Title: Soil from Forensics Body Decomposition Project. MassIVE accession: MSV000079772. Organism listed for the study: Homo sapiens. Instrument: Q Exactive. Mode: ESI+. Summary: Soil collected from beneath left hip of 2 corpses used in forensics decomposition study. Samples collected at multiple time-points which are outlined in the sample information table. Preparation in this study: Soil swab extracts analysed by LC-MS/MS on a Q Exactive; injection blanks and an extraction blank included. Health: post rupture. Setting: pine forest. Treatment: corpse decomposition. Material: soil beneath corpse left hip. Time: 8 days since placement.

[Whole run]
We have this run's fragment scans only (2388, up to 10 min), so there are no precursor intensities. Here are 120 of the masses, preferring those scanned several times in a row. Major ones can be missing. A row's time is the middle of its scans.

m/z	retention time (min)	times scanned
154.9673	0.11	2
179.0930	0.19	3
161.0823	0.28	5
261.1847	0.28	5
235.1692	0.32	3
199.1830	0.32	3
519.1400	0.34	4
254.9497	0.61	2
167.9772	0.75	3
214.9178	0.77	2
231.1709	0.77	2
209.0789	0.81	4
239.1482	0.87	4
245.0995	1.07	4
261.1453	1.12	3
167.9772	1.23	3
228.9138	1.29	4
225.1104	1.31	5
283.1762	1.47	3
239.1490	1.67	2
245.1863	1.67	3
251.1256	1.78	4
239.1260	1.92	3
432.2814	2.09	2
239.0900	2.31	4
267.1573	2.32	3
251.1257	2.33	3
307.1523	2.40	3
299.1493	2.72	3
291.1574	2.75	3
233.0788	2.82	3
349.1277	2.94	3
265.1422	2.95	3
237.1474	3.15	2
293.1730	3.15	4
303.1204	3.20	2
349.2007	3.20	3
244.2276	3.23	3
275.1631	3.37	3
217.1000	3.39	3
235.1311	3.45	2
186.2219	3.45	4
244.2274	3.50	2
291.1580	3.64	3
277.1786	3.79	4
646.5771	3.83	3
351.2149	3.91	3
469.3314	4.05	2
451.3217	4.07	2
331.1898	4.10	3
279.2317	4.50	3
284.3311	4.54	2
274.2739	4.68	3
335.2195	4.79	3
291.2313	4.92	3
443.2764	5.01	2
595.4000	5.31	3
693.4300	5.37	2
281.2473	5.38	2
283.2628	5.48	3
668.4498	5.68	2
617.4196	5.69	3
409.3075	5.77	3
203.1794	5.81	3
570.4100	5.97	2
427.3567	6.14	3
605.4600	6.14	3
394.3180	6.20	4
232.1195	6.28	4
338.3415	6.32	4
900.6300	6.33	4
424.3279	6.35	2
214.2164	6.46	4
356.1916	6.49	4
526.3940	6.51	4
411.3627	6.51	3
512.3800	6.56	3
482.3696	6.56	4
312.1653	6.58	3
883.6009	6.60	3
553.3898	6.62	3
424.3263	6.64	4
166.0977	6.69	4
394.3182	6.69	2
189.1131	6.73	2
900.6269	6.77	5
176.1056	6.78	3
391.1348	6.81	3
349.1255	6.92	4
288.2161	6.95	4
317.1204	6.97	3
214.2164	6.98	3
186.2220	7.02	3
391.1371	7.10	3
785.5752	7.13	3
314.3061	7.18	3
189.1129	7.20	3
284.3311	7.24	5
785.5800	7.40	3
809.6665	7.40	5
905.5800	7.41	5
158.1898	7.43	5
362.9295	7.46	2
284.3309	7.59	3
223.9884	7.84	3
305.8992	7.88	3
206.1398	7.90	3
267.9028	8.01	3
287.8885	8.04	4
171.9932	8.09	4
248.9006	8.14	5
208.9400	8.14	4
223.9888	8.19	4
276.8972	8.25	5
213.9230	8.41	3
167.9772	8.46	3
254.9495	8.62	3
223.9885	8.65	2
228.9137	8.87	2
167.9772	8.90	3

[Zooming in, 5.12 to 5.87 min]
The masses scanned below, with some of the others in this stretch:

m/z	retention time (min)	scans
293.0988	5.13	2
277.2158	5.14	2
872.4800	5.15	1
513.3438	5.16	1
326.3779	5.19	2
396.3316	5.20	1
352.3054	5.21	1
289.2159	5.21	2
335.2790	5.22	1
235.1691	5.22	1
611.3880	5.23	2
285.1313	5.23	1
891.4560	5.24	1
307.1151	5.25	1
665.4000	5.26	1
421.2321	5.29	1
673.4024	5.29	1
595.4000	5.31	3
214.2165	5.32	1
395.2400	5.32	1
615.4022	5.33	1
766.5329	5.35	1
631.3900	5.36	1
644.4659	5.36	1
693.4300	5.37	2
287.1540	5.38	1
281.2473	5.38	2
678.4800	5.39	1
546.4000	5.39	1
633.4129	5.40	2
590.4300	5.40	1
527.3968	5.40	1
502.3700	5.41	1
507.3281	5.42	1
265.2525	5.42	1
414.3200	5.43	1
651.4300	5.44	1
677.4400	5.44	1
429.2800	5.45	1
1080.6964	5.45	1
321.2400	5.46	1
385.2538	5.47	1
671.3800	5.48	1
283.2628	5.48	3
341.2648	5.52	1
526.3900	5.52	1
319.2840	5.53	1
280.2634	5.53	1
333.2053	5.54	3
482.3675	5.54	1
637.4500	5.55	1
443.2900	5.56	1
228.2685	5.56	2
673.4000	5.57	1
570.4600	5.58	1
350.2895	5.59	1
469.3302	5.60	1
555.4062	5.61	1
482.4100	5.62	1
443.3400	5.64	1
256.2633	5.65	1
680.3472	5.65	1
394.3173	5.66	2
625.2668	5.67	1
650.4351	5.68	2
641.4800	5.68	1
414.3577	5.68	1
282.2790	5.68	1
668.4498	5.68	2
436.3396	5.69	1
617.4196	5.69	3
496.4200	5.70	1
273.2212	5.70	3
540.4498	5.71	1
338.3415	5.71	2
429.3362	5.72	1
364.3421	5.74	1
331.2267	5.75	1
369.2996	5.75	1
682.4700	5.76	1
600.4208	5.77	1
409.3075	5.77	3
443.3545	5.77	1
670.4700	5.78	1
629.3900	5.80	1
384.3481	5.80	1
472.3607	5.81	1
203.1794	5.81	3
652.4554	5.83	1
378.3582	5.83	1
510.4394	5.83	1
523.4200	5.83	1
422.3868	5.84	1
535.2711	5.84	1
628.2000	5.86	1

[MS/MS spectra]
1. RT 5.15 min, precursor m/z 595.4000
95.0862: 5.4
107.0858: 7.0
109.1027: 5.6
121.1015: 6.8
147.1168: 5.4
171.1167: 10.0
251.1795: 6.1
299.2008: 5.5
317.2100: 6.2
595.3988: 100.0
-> Ion formula C37H55O6+; adduct and structure open.

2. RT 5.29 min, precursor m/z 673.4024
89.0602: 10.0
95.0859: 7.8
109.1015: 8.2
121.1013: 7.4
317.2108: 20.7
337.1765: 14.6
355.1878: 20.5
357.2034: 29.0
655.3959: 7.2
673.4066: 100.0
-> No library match. No confident formula. Small ions: 109.1015 C8H13+, 95.0859 C7H11+, 89.0602 C4H9O2+.

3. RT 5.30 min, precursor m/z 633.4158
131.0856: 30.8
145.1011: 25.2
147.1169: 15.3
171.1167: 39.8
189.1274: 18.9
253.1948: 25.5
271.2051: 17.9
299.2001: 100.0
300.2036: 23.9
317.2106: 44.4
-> Best ion formula, uncertain: C40H57O6+.
Peak formulas, by exact mass:
131.0856: C10H11+
145.1011: C11H13+
147.1169: C11H15+
171.1167: C13H15+
189.1274: C13H17O+
253.1948: C19H25+
271.2051: C19H27O+
299.2001: C20H27O2+
317.2106: C20H29O3+

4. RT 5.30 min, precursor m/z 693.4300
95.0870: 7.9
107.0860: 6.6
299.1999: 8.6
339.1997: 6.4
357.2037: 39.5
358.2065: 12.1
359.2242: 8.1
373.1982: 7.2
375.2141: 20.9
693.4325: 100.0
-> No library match. No confident formula. Small ions: 107.0860 C8H11+.

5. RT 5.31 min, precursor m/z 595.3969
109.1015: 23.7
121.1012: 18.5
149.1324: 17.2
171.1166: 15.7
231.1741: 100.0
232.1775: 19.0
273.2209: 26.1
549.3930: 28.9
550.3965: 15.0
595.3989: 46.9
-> Likely formula C37H54O6 ([M+H]+, ion C37H55O6+).
Peak formulas, by exact mass:
109.1015: C8H13+
149.1324: C11H17+
171.1166: C13H15+
231.1741: C16H23O+
273.2209: C19H29O+
549.3930: C36H53O4+ loss of CH2O2
595.3989: C37H55O6+ (precursor)

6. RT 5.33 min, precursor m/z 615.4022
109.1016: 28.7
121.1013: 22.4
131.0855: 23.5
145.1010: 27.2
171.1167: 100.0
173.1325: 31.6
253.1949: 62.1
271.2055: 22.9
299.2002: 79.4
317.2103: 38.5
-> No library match. Formula candidates: C40H55O5+ 0.11; C35H55N2O7+ 0.09. Small ions: 173.1325 C13H17+, 171.1167 C13H15+, 145.1010 C11H13+, 131.0855 C10H11+, 109.1016 C8H13+.

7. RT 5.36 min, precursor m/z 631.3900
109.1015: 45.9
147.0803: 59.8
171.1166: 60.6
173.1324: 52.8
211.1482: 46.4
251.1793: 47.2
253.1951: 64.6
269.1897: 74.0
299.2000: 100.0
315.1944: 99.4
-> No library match. No confident formula. Small ions: 173.1324 C13H17+, 171.1166 C13H15+, 109.1015 C8H13+.

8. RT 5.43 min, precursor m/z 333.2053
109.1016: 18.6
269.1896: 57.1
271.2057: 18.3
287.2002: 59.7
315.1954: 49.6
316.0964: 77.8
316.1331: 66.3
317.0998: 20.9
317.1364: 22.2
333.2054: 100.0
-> Likely formula C20H28O4 ([M+H]+, ion C20H29O4+).
Peak formulas, by exact mass:
109.1016: C8H13+
269.1896: C19H25O+ loss of CH2O2 + H2O
271.2057: C19H27O+ loss of CH2O3
287.2002: C19H27O2+ loss of CH2O2
315.1954: C20H27O3+ loss of H2O
333.2054: C20H29O4+ (precursor)

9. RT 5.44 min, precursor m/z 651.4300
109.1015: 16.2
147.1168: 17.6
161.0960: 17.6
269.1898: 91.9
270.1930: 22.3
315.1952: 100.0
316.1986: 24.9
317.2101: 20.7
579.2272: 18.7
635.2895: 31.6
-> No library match. No confident formula. Small ions: 147.1168 C11H15+, 109.1015 C8H13+.

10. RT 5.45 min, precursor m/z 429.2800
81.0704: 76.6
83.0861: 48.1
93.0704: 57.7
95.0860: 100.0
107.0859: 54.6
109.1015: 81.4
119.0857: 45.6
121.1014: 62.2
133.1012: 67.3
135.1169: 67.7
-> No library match. Formula candidates: C30H37O2+ 0.31. Small ions: 135.1169 C10H15+, 133.1012 C10H13+, 119.0857 C9H11+, 109.1015 C8H13+, 107.0859 C8H11+, 95.0860 C7H11+, 93.0704 C7H9+, 83.0861 C6H11+, 81.0704 C6H9+.

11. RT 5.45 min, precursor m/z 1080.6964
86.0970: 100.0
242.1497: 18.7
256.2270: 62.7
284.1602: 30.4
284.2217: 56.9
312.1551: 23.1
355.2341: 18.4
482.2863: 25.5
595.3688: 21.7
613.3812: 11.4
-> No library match. No confident formula. Small ions: 86.0970 C5H12N+.

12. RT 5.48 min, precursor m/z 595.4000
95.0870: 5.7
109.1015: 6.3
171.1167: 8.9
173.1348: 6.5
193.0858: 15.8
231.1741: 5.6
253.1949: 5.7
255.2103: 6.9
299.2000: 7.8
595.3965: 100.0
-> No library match. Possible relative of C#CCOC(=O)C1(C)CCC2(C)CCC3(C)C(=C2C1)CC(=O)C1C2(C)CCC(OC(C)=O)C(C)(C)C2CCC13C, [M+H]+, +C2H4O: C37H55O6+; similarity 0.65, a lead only. No confident formula. Small ions: 171.1167 C13H15+, 109.1015 C8H13+.

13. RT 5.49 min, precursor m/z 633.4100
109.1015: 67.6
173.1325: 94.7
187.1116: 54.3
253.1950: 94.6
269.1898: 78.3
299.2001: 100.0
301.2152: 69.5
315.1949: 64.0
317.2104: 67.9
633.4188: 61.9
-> The ion at 317.2104 would be the monomer if this is a proton-bound dimer. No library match. Formula candidates: C35H57N2O8+ 0.19. Small ions: 173.1325 C13H17+, 109.1015 C8H13+.

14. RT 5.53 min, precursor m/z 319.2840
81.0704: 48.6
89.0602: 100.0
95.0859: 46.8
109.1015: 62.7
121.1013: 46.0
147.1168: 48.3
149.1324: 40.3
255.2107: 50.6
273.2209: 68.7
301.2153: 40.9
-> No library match. No confident formula. Small ions: 109.1015 C8H13+, 95.0859 C7H11+, 89.0602 C4H9O2+, 81.0704 C6H9+.

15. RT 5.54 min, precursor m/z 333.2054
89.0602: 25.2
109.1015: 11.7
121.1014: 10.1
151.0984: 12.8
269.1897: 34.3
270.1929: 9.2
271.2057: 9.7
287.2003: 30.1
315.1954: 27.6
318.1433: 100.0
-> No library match. No confident formula. Precursor loses H2O to 315.1954, CH2O2 to 287.2003, CH2O2 + H2O to 269.1897. Small ions: 109.1015 C8H13+, 89.0602 C4H9O2+.

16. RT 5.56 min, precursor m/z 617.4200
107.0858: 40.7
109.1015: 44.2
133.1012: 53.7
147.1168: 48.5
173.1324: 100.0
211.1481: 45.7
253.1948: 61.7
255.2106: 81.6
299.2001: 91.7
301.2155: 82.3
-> Best ion formula, uncertain: C40H57O5+. Another ion of the same compound would help confirm this.
Peak formulas, by exact mass:
107.0858: C8H11+
109.1015: C8H13+
133.1012: C10H13+
147.1168: C11H15+
173.1324: C13H17+
211.1481: C16H19+
253.1948: C19H25+
255.2106: C19H27+
299.2001: C20H27O2+
301.2155: C20H29O2+

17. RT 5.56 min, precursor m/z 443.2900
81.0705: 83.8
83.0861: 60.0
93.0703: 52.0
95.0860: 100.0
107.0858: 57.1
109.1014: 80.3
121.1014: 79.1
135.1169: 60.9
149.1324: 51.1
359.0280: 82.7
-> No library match. No confident formula. Small ions: 149.1324 C11H17+, 135.1169 C10H15+, 109.1014 C8H13+, 107.0858 C8H11+, 95.0860 C7H11+, 93.0703 C7H9+, 83.0861 C6H11+, 81.0705 C6H9+.

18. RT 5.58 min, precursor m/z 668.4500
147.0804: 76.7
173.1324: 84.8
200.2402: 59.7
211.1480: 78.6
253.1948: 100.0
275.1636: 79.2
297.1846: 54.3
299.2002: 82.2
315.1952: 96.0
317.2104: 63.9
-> Best ion formula, uncertain: C40H62NO7+.
Peak formulas, by exact mass:
147.0804: C10H11O+
173.1324: C13H17+
211.1480: C16H19+
253.1948: C19H25+
275.1636: C17H23O3+
297.1846: C20H25O2+
299.2002: C20H27O2+
315.1952: C20H27O3+
317.2104: C20H29O3+

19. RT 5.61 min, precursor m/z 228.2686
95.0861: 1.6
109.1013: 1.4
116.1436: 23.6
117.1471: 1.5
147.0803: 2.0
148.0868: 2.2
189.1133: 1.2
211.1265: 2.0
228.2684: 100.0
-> Ion formula C15H34N+; adduct and structure open. Class: Organonitrogen compounds. A better scan would help confirm this.
Peak formulas, by exact mass:
116.1436: C7H18N+
228.2684: C15H34N+ (precursor)

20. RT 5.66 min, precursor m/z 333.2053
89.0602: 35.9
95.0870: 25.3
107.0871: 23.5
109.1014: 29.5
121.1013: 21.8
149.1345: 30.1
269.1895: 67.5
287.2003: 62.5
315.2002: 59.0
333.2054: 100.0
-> Likely formula C20H28O4 ([M+H]+, ion C20H29O4+).
Peak formulas, by exact mass:
109.1014: C8H13+
269.1895: C19H25O+ loss of CH2O2 + H2O
287.2003: C19H27O2+ loss of CH2O2
333.2054: C20H29O4+ (precursor)

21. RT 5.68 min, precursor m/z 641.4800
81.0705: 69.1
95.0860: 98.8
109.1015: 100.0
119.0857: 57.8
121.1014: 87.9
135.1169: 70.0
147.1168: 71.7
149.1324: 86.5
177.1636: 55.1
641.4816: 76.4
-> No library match. No confident formula. Small ions: 149.1324 C11H17+, 147.1168 C11H15+, 135.1169 C10H15+, 119.0857 C9H11+, 109.1015 C8H13+, 95.0860 C7H11+, 81.0705 C6H9+.

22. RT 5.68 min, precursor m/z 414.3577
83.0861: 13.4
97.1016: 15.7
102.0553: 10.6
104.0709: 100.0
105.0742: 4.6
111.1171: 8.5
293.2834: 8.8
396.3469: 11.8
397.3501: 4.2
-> Ion formula C24H48NO4+; adduct and structure open. Class: Carboxylic acids and derivatives.
Peak formulas, by exact mass:
83.0861: C6H11+
97.1016: C7H13+
102.0553: C4H8NO2+
104.0709: C4H10NO2+
111.1171: C8H15+
293.2834: C20H37O+
396.3469: C24H46NO3+ loss of H2O

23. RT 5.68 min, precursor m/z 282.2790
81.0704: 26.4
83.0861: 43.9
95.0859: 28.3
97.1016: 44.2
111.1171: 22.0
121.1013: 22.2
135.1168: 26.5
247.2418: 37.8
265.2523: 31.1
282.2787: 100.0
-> Ion formula C18H36NO+; adduct and structure open.
Peak formulas, by exact mass:
81.0704: C6H9+
83.0861: C6H11+
95.0859: C7H11+
97.1016: C7H13+
111.1171: C8H15+
135.1168: C10H15+
247.2418: C18H31+ loss of H2O + NH3
265.2523: C18H33O+ loss of NH3
282.2787: C18H36NO+ (precursor)

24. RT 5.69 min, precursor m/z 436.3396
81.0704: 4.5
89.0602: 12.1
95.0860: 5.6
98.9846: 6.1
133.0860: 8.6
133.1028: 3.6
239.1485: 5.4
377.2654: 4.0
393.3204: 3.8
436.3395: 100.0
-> Likely formula C24H47NO4 ([M+Na]+, ion C24H47NNaO4+). Class: Carboxylic acids and derivatives. Another ion of the same compound would help confirm this.
Peak formulas, by exact mass:
81.0704: C6H9+
95.0860: C7H11+
377.2654: C21H38NaO4+ loss of C3H9N
436.3395: C24H47NNaO4+ (precursor)

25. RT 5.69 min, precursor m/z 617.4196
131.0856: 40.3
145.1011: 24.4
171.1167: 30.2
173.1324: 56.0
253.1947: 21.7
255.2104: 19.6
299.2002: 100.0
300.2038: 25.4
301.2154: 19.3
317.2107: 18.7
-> Best ion formula, uncertain: C40H57O5+. Another ion of the same compound would help confirm this.
Peak formulas, by exact mass:
131.0856: C10H11+
145.1011: C11H13+
171.1167: C13H15+
173.1324: C13H17+
253.1947: C19H25+
255.2104: C19H27+
299.2002: C20H27O2+
301.2154: C20H29O2+
317.2107: C20H29O3+

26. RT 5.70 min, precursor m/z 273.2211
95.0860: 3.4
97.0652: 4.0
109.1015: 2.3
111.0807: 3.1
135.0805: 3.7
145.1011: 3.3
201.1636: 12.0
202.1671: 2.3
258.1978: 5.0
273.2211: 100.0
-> Likely formula C19H28O ([M+H]+, ion C19H29O+).
Peak formulas, by exact mass:
95.0860: C7H11+
97.0652: C6H9O+
109.1015: C8H13+
111.0807: C7H11O+
135.0805: C9H11O+
145.1011: C11H13+
201.1636: C15H21+ loss of C4H8O
258.1978: C18H26O+•
273.2211: C19H29O+ (precursor)

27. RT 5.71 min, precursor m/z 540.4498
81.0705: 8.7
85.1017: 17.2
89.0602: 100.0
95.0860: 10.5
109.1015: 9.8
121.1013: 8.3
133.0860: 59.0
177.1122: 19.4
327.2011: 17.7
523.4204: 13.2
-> Likely formula C28H58O8 ([M+NH4]+, ion C28H62NO8+). Class: Organooxygen compounds.
Candidates for C28H58O8 [M+NH4]+, with the chance of each:
CCCCCCCCCCCCCCOCCOCCOCCOCCOCCOCCOCCO, p=0.52
other, p=0.48
Peak formulas, by exact mass:
81.0705: C6H9+
85.1017: C6H13+
95.0860: C7H11+
109.1015: C8H13+
327.2011: C14H31O8+
523.4204: C28H59O8+ loss of NH3

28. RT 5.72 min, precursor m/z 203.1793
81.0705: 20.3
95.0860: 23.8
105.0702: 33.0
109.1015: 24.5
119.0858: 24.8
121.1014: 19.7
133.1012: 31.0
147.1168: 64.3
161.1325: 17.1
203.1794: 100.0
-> Ion formula C15H23+; adduct and structure open.
Peak formulas, by exact mass:
81.0705: C6H9+
95.0860: C7H11+
105.0702: C8H9+ loss of C7H14
109.1015: C8H13+ loss of C7H10
119.0858: C9H11+ loss of C6H12
133.1012: C10H13+ loss of C5H10
147.1168: C11H15+ loss of C4H8
161.1325: C12H17+ loss of C3H6
203.1794: C15H23+ (precursor)

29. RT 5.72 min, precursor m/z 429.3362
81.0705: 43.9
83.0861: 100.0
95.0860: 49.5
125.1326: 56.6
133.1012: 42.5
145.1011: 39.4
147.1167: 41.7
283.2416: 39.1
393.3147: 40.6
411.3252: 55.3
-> Likely formula C28H44O3 ([M+H]+, ion C28H45O3+).
Peak formulas, by exact mass:
81.0705: C6H9+
83.0861: C6H11+
95.0860: C7H11+
125.1326: C9H17+
133.1012: C10H13+
145.1011: C11H13+
147.1167: C11H15+
283.2416: C21H31+
393.3147: C28H41O+ loss of 2 H2O
411.3252: C28H43O2+ loss of H2O

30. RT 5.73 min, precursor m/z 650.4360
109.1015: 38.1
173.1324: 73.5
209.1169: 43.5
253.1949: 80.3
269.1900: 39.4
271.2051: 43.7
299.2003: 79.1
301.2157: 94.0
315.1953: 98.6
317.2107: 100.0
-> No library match. Formula candidates: C35H60N3O8+ 0.10; C33H65NO9P+ 0.09. Small ions: 173.1324 C13H17+, 109.1015 C8H13+.

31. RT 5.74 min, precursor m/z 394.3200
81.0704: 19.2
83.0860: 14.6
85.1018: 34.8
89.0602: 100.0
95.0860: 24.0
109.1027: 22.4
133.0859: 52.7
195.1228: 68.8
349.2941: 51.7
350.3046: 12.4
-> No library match. No confident formula. Small ions: 95.0860 C7H11+, 89.0602 C4H9O2+, 85.1018 C6H13+, 83.0860 C6H11+, 81.0704 C6H9+.

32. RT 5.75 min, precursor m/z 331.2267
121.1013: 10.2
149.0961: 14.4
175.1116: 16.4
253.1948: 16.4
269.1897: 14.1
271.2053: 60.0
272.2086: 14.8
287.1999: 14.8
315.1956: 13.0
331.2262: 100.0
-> Likely formula C21H30O3 ([M+H]+, ion C21H31O3+).
Candidates for C21H30O3 [M+H]+, with the chance of each:
COC(=O)C1(C)CCCC2(C)C3CC4C(=O)CC3(C=C4C)CCC12, p=0.19
COC(=O)C1(C)CCCC2(C)C1CCC13C=CC1C1(CCC23)CO1, p=0.08
COC(=O)C1(C)CCCC2(C)C1CCC13CC4OC=CC41CCC23, p=0.07
C=C1C(=O)C23CCC1CC2C1(C)CCCC(C)(C(=O)OC)C1CC3, p=0.06
15-Oxo-kaur-16-en-19-oic acid methyl ester, C=C1C(=O)C23CCC4C(C)(C(=O)OC)CCCC4(C)C2CCC1C3, p=0.05
other, p=0.55
Peak formulas, by exact mass:
149.0961: C10H13O+
175.1116: C12H15O+
253.1948: C19H25+ loss of C2H6O3
269.1897: C19H25O+ loss of C2H6O2
271.2053: C19H27O+ loss of C2H4O2
287.1999: C19H27O2+ loss of C2H4O
315.1956: C20H27O3+ loss of CH4
331.2262: C21H31O3+ (precursor)

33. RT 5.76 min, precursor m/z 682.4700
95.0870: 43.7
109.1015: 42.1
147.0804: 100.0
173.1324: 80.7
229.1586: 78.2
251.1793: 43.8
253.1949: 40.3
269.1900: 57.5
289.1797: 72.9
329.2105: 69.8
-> Likely formula C41H60O7 ([M+NH4]+, ion C41H64NO7+).
Peak formulas, by exact mass:
109.1015: C8H13+
147.0804: C10H11O+
173.1324: C13H17+
229.1586: C16H21O+
251.1793: C19H23+
253.1949: C19H25+
269.1900: C19H25O+
289.1797: C18H25O3+
329.2105: C21H29O3+

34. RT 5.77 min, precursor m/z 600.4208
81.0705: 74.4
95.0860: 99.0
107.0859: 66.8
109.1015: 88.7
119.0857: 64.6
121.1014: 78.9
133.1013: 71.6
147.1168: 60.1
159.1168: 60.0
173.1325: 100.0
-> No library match. No confident formula. Small ions: 173.1325 C13H17+, 159.1168 C12H15+, 147.1168 C11H15+, 133.1013 C10H13+, 119.0857 C9H11+, 109.1015 C8H13+, 107.0859 C8H11+, 95.0860 C7H11+, 81.0705 C6H9+.

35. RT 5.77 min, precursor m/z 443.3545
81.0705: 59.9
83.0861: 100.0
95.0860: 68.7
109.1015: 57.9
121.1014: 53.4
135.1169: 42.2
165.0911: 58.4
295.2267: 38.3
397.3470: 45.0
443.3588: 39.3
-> Best ion formula, uncertain: C29H47O3+. Another ion of the same compound would help confirm this.
Peak formulas, by exact mass:
81.0705: C6H9+
83.0861: C6H11+
95.0860: C7H11+
109.1015: C8H13+
135.1169: C10H15+
165.0911: C10H13O2+
295.2267: C18H31O3+
397.3470: C28H45O+ loss of CH2O2

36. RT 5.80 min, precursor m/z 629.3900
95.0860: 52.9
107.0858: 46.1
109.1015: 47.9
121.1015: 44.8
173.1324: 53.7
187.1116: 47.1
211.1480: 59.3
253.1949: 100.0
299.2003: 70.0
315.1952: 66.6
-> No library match. Formula candidates: C33H57O11+ 0.68. The first would be C33H56O11 as [M+H]+. If C33H57O11+: peaks explained: 315.1952 C20H27O3+, 299.2003 C20H27O2+, 253.1949 C19H25+, 211.1480 C16H19+, 187.1116 C13H15O+, 173.1324 C13H17+, 109.1015 C8H13+, 107.0858 C8H11+, 95.0860 C7H11+.

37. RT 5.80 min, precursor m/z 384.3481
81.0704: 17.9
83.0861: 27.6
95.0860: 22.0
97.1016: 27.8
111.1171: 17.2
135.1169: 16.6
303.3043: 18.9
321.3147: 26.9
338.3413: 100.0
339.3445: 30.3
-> Likely formula C23H45NO3 ([M+H]+, ion C23H46NO3+).
Candidates for C23H45NO3 [M+H]+, with the chance of each:
23-amino-23-oxotricosanoic acid, NC(=O)CCCCCCCCCCCCCCCCCCCCCC(=O)O, p=0.14
other, p=0.86
Peak formulas, by exact mass:
81.0704: C6H9+
83.0861: C6H11+
95.0860: C7H11+
97.1016: C7H13+
111.1171: C8H15+
135.1169: C10H15+
303.3043: C22H39+
321.3147: C22H41O+ loss of CH5NO2
338.3413: C22H44NO+ loss of CH2O2

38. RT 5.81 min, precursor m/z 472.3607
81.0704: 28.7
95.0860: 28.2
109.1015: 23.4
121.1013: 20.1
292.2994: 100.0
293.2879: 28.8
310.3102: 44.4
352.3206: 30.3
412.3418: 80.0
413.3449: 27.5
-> Likely formula C26H49NO6 ([M+H]+, ion C26H50NO6+). Class: Carboxylic acids and derivatives.
Peak formulas, by exact mass:
81.0704: C6H9+
95.0860: C7H11+
109.1015: C8H13+
292.2994: C20H38N+
310.3102: C20H40NO+
352.3206: C22H42NO2+
412.3418: C24H46NO4+ loss of C2H4O2

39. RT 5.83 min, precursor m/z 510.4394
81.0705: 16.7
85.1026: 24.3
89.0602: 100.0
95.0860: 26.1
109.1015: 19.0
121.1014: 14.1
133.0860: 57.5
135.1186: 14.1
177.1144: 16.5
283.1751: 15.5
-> Likely formula C27H56O7 ([M+NH4]+, ion C27H60NO7+). Class: Organooxygen compounds.
Candidates for C27H56O7 [M+NH4]+, with the chance of each:
CCCCCCCCCCCCCCCOCCOCCOCCOCCOCCOCCO, p=0.52
other, p=0.48
Peak formulas, by exact mass:
81.0705: C6H9+
95.0860: C7H11+
109.1015: C8H13+
283.1751: C12H27O7+

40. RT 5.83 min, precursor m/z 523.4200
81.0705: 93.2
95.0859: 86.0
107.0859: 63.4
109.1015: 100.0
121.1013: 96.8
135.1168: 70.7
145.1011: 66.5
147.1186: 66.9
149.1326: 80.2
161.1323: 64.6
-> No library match. No confident formula. Small ions: 161.1323 C12H17+, 149.1326 C11H17+, 145.1011 C11H13+, 135.1168 C10H15+, 109.1015 C8H13+, 107.0859 C8H11+, 95.0859 C7H11+, 81.0705 C6H9+.

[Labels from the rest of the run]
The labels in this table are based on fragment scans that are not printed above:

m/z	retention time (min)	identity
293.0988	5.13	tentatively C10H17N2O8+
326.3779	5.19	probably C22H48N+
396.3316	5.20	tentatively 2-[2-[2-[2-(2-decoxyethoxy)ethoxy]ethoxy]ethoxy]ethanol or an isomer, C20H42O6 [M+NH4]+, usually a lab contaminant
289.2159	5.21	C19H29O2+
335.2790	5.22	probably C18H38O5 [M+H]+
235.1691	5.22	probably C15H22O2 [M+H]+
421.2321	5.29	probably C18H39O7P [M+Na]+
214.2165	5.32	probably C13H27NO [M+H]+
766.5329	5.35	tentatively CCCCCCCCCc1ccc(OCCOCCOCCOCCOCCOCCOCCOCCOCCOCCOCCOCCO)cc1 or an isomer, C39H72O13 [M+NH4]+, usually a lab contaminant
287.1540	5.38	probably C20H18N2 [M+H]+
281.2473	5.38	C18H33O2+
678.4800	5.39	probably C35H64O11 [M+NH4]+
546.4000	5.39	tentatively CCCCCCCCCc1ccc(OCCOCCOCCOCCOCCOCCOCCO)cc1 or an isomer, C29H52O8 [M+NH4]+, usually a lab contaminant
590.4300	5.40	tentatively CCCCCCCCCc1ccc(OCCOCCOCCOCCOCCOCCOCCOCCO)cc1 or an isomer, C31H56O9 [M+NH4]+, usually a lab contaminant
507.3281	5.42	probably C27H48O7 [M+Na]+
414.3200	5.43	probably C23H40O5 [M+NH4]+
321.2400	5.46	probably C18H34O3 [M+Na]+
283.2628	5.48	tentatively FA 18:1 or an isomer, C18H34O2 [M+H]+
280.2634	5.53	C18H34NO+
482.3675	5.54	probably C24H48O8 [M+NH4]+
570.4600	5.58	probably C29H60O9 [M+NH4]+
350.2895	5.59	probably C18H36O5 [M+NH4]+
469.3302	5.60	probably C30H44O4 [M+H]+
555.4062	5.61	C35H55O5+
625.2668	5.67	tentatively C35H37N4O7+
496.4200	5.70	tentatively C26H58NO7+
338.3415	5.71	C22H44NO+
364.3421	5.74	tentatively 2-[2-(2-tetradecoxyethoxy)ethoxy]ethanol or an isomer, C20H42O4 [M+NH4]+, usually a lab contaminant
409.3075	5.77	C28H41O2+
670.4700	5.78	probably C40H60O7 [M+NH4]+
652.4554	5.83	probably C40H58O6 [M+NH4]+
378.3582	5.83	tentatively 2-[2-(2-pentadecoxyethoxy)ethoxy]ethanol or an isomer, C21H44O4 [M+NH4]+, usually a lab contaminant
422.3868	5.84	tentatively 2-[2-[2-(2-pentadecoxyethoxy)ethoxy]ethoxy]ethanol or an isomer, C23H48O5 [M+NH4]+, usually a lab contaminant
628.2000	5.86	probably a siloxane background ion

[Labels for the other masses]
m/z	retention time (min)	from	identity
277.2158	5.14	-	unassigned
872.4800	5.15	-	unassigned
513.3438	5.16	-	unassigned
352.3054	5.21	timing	probably [M+NH4]+ of the molecule that gives 335.2790 (C18H38O5)
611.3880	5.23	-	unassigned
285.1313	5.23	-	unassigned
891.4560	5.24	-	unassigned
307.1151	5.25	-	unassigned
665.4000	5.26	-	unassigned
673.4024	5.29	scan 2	unassigned
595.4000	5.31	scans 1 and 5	probably C37H54O6 [M+H]+
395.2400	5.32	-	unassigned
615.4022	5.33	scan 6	unassigned
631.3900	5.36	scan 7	unassigned
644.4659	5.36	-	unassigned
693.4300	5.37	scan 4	unassigned
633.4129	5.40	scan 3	tentatively C40H57O6+
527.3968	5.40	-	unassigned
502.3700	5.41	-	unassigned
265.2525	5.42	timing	probably [M+H-H2O]+ of the molecule that gives 283.2628 (tentatively FA 18:1 or an isomer)
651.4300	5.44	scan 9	unassigned
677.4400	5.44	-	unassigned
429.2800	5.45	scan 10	unassigned
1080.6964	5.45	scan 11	unassigned
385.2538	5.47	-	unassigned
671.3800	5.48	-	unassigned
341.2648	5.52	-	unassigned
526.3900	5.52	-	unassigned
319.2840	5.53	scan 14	unassigned
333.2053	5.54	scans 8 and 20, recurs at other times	probably C20H28O4 [M+H]+ (perhaps background, or a peak's tail)
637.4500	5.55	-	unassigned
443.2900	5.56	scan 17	unassigned
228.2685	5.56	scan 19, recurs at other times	probably C15H34N+ (perhaps background, or a peak's tail)
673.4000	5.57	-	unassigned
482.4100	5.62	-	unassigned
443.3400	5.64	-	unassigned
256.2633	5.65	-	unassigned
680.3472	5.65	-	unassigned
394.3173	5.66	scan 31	unassigned
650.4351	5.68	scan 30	unassigned
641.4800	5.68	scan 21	unassigned
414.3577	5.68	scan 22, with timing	probably [M+H]+ of the molecule that gives 436.3396 (C24H47NO4)
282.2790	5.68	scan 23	C18H36NO+
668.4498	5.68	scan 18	tentatively C40H62NO7+
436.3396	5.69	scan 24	probably C24H47NO4 [M+Na]+
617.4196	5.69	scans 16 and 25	tentatively C40H57O5+
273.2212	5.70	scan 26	probably C19H28O [M+H]+
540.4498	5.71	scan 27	probably C28H58O8 [M+NH4]+
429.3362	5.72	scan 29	probably C28H44O3 [M+H]+
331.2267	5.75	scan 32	probably C21H30O3 [M+H]+
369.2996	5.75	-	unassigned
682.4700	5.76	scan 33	probably C41H60O7 [M+NH4]+
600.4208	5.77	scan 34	unassigned
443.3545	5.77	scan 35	tentatively C29H47O3+
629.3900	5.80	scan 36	unassigned
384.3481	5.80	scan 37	probably C23H45NO3 [M+H]+
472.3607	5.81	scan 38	probably C26H49NO6 [M+H]+
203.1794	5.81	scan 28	C15H23+
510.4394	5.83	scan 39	probably C27H56O7 [M+NH4]+
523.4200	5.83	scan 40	unassigned
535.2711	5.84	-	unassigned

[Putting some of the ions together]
- At 5.22 min, 2 masses probably come from one molecule, C18H38O5: 335.2790 [M+H]+ and 352.3054 [M+NH4]+.
- At 5.48 min, 2 masses probably come from one molecule, tentatively FA 18:1 or an isomer (C18H34O2): 283.2628 [M+H]+ and 265.2525 [M+H-H2O]+.
- At 5.69 min, 2 masses probably come from one molecule, C24H47NO4: 436.3396 [M+Na]+ and 414.3577 [M+H]+.